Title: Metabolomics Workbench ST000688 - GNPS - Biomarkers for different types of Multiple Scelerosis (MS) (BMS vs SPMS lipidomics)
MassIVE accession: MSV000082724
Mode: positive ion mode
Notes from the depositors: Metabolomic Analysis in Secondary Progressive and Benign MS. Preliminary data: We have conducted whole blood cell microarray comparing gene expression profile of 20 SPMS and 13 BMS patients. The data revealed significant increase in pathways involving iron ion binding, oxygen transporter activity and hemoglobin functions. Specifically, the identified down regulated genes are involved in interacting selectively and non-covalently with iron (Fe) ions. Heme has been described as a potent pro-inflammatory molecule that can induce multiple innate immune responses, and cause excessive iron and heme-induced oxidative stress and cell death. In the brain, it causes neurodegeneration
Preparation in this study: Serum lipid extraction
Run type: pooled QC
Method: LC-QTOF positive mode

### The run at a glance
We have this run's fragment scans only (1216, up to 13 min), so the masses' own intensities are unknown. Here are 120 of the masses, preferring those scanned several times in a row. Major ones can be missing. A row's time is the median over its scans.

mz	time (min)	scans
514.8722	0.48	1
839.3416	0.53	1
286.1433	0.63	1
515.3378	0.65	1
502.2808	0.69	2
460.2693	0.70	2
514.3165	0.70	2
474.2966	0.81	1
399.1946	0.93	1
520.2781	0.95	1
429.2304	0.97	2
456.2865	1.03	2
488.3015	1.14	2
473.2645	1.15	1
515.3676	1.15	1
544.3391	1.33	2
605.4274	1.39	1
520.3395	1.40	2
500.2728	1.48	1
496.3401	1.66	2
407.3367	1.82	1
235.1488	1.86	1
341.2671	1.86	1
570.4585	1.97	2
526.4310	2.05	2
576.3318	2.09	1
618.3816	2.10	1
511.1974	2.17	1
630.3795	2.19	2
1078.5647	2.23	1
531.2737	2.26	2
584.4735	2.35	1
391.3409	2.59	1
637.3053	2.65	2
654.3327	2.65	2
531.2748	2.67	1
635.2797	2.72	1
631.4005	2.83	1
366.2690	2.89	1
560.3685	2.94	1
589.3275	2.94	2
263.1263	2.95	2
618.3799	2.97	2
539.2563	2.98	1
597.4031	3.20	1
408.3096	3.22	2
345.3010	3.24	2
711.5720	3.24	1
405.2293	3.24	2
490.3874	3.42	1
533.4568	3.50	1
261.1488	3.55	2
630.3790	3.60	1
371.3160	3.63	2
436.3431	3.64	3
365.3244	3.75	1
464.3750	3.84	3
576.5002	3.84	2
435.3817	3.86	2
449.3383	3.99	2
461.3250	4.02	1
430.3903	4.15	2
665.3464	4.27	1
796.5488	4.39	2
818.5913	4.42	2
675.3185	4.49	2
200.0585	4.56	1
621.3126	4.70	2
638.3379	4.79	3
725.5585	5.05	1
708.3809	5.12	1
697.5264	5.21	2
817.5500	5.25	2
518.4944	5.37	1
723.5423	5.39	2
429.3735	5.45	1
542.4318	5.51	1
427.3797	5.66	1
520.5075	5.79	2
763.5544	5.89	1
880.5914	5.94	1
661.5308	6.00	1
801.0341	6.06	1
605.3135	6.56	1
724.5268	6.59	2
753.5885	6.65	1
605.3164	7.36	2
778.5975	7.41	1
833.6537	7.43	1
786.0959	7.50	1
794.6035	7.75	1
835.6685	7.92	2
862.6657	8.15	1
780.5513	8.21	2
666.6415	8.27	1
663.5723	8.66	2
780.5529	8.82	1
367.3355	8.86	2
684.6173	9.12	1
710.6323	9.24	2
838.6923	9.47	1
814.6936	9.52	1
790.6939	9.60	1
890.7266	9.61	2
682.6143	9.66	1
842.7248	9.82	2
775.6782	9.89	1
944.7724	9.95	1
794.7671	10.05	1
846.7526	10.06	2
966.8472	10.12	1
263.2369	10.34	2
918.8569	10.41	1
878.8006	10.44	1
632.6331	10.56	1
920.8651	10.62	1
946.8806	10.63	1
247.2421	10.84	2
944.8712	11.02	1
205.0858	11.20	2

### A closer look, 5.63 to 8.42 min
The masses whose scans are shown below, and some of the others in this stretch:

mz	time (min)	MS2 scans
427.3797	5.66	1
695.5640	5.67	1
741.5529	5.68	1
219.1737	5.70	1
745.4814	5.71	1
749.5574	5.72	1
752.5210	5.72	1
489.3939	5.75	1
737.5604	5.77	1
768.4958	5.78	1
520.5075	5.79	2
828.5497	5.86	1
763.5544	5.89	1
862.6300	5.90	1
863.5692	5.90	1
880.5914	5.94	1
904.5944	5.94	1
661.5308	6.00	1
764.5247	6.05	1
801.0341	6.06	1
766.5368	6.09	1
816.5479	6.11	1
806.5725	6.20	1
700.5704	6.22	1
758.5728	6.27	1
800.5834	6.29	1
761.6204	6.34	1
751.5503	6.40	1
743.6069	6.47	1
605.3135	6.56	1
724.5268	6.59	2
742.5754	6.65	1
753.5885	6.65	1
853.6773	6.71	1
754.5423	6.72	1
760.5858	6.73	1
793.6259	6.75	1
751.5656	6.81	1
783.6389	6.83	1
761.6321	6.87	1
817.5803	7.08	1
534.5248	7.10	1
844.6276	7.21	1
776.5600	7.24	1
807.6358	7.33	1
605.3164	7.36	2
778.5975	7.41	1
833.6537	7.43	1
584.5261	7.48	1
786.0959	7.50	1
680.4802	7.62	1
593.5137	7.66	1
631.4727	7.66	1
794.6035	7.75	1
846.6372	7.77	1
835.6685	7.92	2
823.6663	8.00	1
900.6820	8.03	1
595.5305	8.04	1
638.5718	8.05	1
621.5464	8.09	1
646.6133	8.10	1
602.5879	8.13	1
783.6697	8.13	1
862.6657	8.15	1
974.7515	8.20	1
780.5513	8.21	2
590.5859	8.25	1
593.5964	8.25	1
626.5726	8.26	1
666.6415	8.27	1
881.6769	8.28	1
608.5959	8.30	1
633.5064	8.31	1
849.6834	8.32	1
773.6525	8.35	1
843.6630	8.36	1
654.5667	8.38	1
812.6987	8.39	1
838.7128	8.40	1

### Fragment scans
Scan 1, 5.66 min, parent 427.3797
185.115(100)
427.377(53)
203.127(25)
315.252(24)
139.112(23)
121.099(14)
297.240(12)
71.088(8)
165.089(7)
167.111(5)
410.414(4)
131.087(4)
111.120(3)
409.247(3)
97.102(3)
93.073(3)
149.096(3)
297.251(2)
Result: The ion is C26H51O4+. A better scan would help confirm this.

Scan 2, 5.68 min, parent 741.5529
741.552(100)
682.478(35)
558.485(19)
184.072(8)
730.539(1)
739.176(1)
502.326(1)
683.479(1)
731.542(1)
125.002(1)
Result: Ion C39H79N2NaO7P+, likely [M+Na]+ of C39H79N2O7P; structure open. Confidence 0.96. Likely class: Sphingolipids.
Peak assignments: 741.552: precursor; 682.478: C36H70NNaO7P+ (C3H9N lost)

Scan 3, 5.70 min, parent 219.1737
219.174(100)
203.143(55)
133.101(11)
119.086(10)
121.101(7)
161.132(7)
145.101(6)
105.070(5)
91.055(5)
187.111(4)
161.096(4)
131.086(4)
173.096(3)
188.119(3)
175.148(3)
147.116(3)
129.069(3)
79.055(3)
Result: The ion is C15H23O+. Confidence 1.00.
Peak assignments: 219.174: precursor; 203.143: C14H19O+ (CH4 lost); 175.148: C13H19+ (C2H4O lost); 161.132: C12H17+ (C3H6O lost); 161.096: C11H13O+ (C4H10 lost); 147.116: C11H15+ (C4H8O lost); 145.101: C11H13+ (C4H10O lost); 133.101: C10H13+ (C5H10O lost); 131.086: C10H11+ (C5H12O lost); 121.101: C9H13+ (C6H10O lost); 119.086: C9H11+; 105.070: C8H9+; 91.055: C7H7+; 79.055: C6H7+

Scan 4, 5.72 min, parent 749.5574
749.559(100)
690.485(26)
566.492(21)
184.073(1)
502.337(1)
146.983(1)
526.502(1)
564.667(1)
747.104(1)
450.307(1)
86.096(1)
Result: Ion C41H79N2NaO6P+, likely [M+Na]+ of C41H79N2O6P; structure open. Confidence 0.99. Likely class: Sphingolipids.
Peak assignments: 749.559: precursor; 690.485: C38H70NNaO6P+ (C3H9N lost)

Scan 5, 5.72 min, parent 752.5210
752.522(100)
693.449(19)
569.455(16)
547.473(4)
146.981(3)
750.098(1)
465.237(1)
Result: Ion C40H76NNaO8P+, likely [M+Na]+ of C40H76NO8P; structure open. Confidence 0.98. Likely class: Glycerophospholipids.
Peak assignments: 752.522: precursor; 693.449: C37H67NaO8P+ (C3H9N lost); 146.981: C2H5NaO4P+

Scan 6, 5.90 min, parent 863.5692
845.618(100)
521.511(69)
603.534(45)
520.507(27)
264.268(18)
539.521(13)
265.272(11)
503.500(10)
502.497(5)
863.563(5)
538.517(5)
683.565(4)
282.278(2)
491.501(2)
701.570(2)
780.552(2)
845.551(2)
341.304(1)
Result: Tentative composition C45H84O13P+.

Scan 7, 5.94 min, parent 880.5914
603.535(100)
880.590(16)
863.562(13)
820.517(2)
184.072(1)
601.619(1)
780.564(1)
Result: phosphatidylinositol; PI 36:2; C45H83O13P; [M+NH4]+.
Peak assignments: 880.590: precursor; 863.562: C45H84O13P+ (NH3 lost); 603.535: C39H71O4+

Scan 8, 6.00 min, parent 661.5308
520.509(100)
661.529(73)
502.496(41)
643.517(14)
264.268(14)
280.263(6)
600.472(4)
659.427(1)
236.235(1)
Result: Likely the lipid PE-Cer 34:1;O2 (C36H73N2O6P, [M+H]+). Confidence 0.73.
Peak assignments: 661.529: precursor; 643.517: C36H72N2O5P+ (H2O lost); 600.472: C34H67NO5P+ (C2H7NO lost); 520.509: C34H66NO2+; 502.496: C34H64NO+; 280.263: C18H34NO+; 264.268: C18H34N+

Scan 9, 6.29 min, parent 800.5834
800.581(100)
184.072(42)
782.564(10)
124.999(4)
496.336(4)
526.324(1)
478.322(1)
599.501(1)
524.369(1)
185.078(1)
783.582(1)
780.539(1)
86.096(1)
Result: Tentative composition C44H83NO9P+. Confidence 0.88. Likely class: Glycerophospholipids.
Peak assignments: 800.581: precursor; 782.564: C44H81NO8P+ (H2O lost); 496.336: C24H51NO7P+; 124.999: C2H6O4P+

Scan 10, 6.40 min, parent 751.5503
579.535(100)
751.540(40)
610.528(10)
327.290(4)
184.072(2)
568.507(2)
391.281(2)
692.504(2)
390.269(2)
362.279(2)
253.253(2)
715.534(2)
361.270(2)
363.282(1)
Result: Tentative composition C40H80O10P+.
Peak assignments: 751.540: precursor; 579.535: C37H71O4+

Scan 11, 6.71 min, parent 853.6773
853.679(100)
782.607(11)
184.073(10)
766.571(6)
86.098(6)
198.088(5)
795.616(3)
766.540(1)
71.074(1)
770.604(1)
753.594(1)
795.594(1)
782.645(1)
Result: Tentative composition C49H94N2O7P+.
Peak assignments: 853.679: precursor; 795.594: C45H84N2O7P+ (C4H10 lost); 782.645: C46H89NO6P+ (C3H5NO lost); 782.607: C45H85NO7P+ (C4H9N lost); 770.604: C44H85NO7P+ (C5H9N lost); 766.571: C44H81NO7P+ (C5H13N lost); 198.088: C6H17NO4P+; 184.073: C5H15NO4P+; 86.098: C5H12N+

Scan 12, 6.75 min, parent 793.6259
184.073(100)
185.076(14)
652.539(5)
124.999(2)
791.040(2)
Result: Ion C46H86N2O6P+, likely [M+H]+ of C46H85N2O6P; structure open. Confidence 0.87. Likely class: Sphingolipids.
Peak assignments: 652.539: C39H75NO4P+; 184.073: C5H15NO4P+

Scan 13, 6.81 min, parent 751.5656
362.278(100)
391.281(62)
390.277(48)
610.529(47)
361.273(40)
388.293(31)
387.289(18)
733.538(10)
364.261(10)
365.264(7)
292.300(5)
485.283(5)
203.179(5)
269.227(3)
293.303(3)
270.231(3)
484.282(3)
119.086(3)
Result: Tentative composition C40H81NO9P+. The selected precursor is its M+1 isotope peak. Confidence 0.50.

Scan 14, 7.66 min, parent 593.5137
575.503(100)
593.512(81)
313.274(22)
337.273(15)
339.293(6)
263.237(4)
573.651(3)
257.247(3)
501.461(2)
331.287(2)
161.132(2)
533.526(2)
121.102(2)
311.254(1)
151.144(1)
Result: Ion C37H69O5+, likely [M+H]+ of C37H68O5; structure open. Confidence 0.99. Likely class: Glycerolipids.
Peak assignments: 593.512: precursor; 575.503: C37H67O4+ (H2O lost); 337.273: C21H37O3+; 313.274: C19H37O3+; 263.237: C18H31O+

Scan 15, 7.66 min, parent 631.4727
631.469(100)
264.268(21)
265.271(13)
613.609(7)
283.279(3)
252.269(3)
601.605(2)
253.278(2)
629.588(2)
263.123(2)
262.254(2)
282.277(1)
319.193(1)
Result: Appears at about the same time as scan 14, and the two masses fit one molecule, C37H68O5, as [M+H]+ there and [M+K]+ here. That would make the ion C37H68KO5+.

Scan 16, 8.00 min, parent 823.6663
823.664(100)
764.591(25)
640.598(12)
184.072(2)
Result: Ion C46H93N2NaO6P+, likely [M+Na]+ of C46H93N2O6P; structure open. Confidence 0.87.
Peak assignments: 823.664: precursor; 764.591: C43H84NNaO6P+ (C3H9N lost)

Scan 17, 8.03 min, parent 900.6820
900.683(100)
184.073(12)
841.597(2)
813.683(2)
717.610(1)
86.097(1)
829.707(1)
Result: Ion C54H95NO7P+, likely [M+H]+ of C54H94NO7P; structure open. Confidence 0.93. Likely class: Glycerophospholipids.
Peak assignments: 900.683: precursor; 184.073: C5H15NO4P+; 86.097: C5H12N+

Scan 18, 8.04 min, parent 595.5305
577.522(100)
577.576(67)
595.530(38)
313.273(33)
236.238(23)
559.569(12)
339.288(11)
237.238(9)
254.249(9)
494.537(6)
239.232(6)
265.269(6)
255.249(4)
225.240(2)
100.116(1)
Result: Ion C37H71O5+, likely [M+H]+ of C37H70O5; structure open. Confidence 1.00. Likely class: Glycerolipids.
Peak assignments: 595.530: precursor; 577.522: C37H69O4+ (H2O lost); 339.288: C21H39O3+; 313.273: C19H37O3+

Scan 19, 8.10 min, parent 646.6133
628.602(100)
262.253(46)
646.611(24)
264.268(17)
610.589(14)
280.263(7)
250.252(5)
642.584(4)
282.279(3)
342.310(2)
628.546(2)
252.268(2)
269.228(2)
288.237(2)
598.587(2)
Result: Ion C42H80NO3+, likely [M+H]+ of C42H79NO3; structure open. Confidence 0.99. Likely class: Sphingolipids.
Peak assignments: 646.611: precursor; 628.602: C42H78NO2+ (H2O lost); 610.589: C42H76NO+ (2 H2O lost); 280.263: C18H34NO+; 264.268: C18H34N+; 262.253: C18H32N+; 250.252: C17H32N+

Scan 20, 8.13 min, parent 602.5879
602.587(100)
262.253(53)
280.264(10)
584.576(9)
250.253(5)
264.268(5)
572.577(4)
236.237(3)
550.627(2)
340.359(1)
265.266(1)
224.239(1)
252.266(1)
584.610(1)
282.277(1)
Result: The ion is C40H76NO2+. Confidence 1.00. Likely class: Fatty Acyls.
Peak assignments: 602.587: precursor; 584.576: C40H74NO+ (H2O lost); 572.577: C39H74NO+ (CH2O lost); 280.264: C18H34NO+; 264.268: C18H34N+; 262.253: C18H32N+; 250.253: C17H32N+; 236.237: C16H30N+

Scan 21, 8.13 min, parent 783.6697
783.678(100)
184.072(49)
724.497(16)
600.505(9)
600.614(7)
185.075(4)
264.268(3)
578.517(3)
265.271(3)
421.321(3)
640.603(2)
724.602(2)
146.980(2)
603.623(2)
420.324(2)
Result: Tentatively the lipid SM 41:1;O2 (C46H93N2O6P, [M+H-H2O]+). Confidence 0.62.
Peak assignments: 783.678: precursor; 724.602: C43H83NO5P+ (C3H9N lost); 640.603: C43H78NO2+; 603.623: C40H79N2O+; 264.268: C18H34N+; 184.072: C5H15NO4P+

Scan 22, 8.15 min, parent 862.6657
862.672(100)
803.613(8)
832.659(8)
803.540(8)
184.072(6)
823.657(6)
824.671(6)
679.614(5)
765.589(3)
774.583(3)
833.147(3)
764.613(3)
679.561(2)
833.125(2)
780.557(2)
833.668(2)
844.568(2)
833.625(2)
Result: Formula only (level 4): ion C51H93NO7P+; adduct uncertain.
Peak assignments: 862.672: precursor; 832.659: C50H91NO6P+ (CH2O lost); 823.657: C49H92O7P+ (C2HN lost); 774.583: C46H81NO6P+ (C5H12O lost); 184.072: C5H15NO4P+

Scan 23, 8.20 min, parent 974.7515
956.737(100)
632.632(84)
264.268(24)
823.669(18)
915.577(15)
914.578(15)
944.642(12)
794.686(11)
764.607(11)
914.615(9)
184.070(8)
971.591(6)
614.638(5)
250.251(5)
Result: Ion C54H104NO13+, likely [M+H]+ of C54H103NO13; structure open. Confidence 0.94. Likely class: Sphingolipids.
Peak assignments: 956.737: C54H102NO12+ (H2O lost); 823.669: C49H91O9+; 794.686: C48H92NO7+; 632.632: C42H82NO2+; 264.268: C18H34N+; 250.251: C17H32N+

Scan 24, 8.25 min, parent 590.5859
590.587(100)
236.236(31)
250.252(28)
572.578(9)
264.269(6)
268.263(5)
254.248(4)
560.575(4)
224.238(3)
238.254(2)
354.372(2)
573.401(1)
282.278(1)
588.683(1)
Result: The ion is C39H76NO2+. Confidence 0.99. Likely class: Sphingolipids.
Peak assignments: 590.587: precursor; 572.578: C39H74NO+ (H2O lost); 560.575: C38H74NO+ (CH2O lost); 354.372: C23H48NO+; 282.278: C18H36NO+; 268.263: C17H34NO+; 264.269: C18H34N+; 254.248: C16H32NO+; 250.252: C17H32N+; 238.254: C16H32N+; 236.236: C16H30N+; 224.238: C15H30N+

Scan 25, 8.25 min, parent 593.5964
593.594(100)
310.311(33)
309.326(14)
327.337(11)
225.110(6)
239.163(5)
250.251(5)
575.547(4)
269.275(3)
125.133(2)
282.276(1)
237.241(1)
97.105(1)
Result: [M+H]+ of C38H76N2O2; a weak lead is CCCCCCCCCCCCCCCCCC(=O)NCCNC(=O)CCCCCCCCCCCCCCCCC or something close to it. Confidence 0.57. Likely class: Fatty Acyls.
Peak assignments: 593.594: precursor; 327.337: C20H43N2O+; 310.311: C20H40NO+; 309.326: C20H41N2+; 125.133: C9H17+

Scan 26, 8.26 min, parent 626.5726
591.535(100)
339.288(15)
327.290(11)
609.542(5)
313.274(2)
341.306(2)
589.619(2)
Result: Ion C38H76NO5+, likely [M+NH4]+ of C38H72O5; structure open. Confidence 1.00. Likely class: Glycerolipids.
Peak assignments: 609.542: C38H73O5+ (NH3 lost); 591.535: C38H71O4+ (H2O + NH3 lost); 339.288: C21H39O3+; 327.290: C20H39O3+

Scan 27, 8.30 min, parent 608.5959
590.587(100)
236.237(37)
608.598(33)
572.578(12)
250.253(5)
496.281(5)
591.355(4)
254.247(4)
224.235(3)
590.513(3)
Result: Tentatively the lipid Cer 39:1;O2 (C39H77NO3, [M+H]+). Confidence 0.62.
Peak assignments: 608.598: precursor; 590.587: C39H76NO2+ (H2O lost); 572.578: C39H74NO+ (2 H2O lost); 250.253: C17H32N+; 236.237: C16H30N+

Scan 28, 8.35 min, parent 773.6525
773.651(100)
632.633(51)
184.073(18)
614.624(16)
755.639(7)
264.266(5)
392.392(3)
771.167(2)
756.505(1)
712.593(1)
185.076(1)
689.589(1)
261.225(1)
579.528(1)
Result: The ion is C44H90N2O6P+. Confidence 1.00. Likely class: Organic phosphoric acids and derivatives.
Peak assignments: 773.651: precursor; 755.639: C44H88N2O5P+ (H2O lost); 632.633: C42H82NO2+; 614.624: C42H80NO+; 264.266: C18H34N+; 184.073: C5H15NO4P+

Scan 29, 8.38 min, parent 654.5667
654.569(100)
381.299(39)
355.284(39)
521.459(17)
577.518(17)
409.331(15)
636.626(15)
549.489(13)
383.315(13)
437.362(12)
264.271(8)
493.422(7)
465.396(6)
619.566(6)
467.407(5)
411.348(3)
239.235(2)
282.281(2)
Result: The ion is C39H76NO6+. Confidence 0.99. Likely class: Glycerolipids.
Peak assignments: 654.569: precursor; 577.518: C37H69O4+ (C2H7NO2 lost); 549.489: C35H65O4+; 493.422: C31H57O4+; 467.407: C29H55O4+; 465.396: C29H53O4+; 437.362: C27H49O4+; 411.348: C25H47O4+; 409.331: C25H45O4+; 383.315: C23H43O4+; 381.299: C23H41O4+; 355.284: C21H39O4+; 239.235: C16H31O+

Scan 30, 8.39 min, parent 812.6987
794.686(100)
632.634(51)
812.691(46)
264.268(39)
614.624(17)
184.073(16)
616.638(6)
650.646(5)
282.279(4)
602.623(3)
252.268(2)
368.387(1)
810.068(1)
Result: Level 3: HexCer 18:1;O2/24:0 | C48H93NO8 | [M+H]+.
Peak assignments: 812.691: precursor; 794.686: C48H92NO7+ (H2O lost); 650.646: C42H84NO3+; 632.634: C42H82NO2+; 616.638: C42H82NO+; 614.624: C42H80NO+; 264.268: C18H34N+

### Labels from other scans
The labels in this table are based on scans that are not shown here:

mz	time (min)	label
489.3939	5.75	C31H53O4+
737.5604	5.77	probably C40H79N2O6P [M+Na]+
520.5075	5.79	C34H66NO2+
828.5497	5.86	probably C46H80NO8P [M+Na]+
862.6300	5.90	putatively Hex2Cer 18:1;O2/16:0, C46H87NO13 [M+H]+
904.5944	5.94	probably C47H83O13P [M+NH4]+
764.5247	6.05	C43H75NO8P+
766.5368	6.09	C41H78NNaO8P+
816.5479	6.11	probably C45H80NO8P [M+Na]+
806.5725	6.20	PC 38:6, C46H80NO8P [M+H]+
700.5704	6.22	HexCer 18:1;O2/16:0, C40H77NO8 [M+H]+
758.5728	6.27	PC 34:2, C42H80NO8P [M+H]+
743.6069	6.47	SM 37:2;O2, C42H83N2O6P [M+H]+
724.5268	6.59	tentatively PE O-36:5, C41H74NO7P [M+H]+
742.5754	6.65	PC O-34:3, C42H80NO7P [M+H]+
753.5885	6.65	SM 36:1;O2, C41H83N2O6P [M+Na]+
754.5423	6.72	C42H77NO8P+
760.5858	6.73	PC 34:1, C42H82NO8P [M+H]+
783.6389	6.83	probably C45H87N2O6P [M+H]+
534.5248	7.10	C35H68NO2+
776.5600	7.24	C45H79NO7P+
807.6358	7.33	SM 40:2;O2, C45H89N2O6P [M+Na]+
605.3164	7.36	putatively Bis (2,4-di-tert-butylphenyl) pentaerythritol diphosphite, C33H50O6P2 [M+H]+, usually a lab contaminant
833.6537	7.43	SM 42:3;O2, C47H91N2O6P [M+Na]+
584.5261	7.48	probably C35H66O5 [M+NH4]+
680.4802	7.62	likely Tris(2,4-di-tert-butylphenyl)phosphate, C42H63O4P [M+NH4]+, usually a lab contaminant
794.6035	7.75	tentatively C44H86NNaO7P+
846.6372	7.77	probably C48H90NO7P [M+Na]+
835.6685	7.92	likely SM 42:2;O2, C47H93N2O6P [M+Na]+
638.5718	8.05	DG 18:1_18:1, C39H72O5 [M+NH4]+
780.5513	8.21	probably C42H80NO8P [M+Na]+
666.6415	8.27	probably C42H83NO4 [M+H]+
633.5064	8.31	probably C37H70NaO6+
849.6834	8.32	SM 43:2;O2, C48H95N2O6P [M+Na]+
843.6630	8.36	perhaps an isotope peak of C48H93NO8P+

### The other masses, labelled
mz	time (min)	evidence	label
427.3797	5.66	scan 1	probably C26H51O4+
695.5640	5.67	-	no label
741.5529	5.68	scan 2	probably C39H79N2O7P [M+Na]+
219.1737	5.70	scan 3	C15H23O+
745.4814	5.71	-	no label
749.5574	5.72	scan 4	probably C41H79N2O6P [M+Na]+
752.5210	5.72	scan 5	probably C40H76NO8P [M+Na]+
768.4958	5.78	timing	probably [M+K]+ of the molecule that gives 752.5210 (C40H76NO8P)
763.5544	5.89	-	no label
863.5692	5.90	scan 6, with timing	probably [M+H]+ of the molecule that gives 880.5914 (PI 36:2)
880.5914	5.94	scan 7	PI 36:2, C45H83O13P [M+NH4]+
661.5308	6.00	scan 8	likely PE-Cer 34:1;O2, C36H73N2O6P [M+H]+
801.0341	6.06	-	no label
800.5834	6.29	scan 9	tentatively C44H83NO9P+
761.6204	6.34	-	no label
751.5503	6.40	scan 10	tentatively C40H80O10P+
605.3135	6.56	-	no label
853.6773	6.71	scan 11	tentatively C49H94N2O7P+
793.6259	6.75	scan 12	probably C46H85N2O6P [M+H]+
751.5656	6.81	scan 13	perhaps an isotope peak of C40H81NO9P+
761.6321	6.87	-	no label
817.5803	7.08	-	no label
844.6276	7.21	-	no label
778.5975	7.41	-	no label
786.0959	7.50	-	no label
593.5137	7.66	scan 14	probably C37H68O5 [M+H]+
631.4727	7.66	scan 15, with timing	probably [M+K]+ of the molecule that gives 593.5137 (C37H68O5)
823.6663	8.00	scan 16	probably C46H93N2O6P [M+Na]+
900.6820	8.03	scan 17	probably C54H94NO7P [M+H]+
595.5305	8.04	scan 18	probably C37H70O5 [M+H]+
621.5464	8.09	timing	probably [M+H]+ of the molecule that gives 638.5718 (DG 18:1_18:1)
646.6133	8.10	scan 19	probably C42H79NO3 [M+H]+
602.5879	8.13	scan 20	C40H76NO2+
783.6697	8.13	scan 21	tentatively SM 41:1;O2, C46H93N2O6P [M+H-H2O]+
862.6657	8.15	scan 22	C51H93NO7P+
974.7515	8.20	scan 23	probably C54H103NO13 [M+H]+
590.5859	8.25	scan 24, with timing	probably [M+H-H2O]+ of the molecule that gives 608.5959 (tentatively Cer 39:1;O2)
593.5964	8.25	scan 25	tentatively CCCCCCCCCCCCCCCCCC(=O)NCCNC(=O)CCCCCCCCCCCCCCCCC or an isomer, C38H76N2O2 [M+H]+, usually a lab contaminant
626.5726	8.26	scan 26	probably C38H72O5 [M+NH4]+
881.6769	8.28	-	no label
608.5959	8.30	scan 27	tentatively Cer 39:1;O2, C39H77NO3 [M+H]+
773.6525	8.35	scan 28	C44H90N2O6P+
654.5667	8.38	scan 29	C39H76NO6+
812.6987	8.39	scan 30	HexCer 18:1;O2/24:0, C48H93NO8 [M+H]+
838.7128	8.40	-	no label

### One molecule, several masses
- At 5.72 min, 2 masses probably come from one molecule, C40H76NO8P: 752.5210 [M+Na]+ and 768.4958 [M+K]+.
- At 5.94 min, 2 masses probably come from one molecule, PI 36:2 (C45H83O13P): 880.5914 [M+NH4]+ and 863.5692 [M+H]+.
- At 7.66 min, 2 masses probably come from one molecule, C37H68O5: 593.5137 [M+H]+ and 631.4727 [M+K]+.
- At 8.05 min, 2 masses probably come from one molecule, DG 18:1_18:1 (C39H72O5): 638.5718 [M+NH4]+ and 621.5464 [M+H]+.
- At 8.30 min, 2 masses probably come from one molecule, tentatively Cer 39:1;O2 (C39H77NO3): 608.5959 [M+H]+ and 590.5859 [M+H-H2O]+.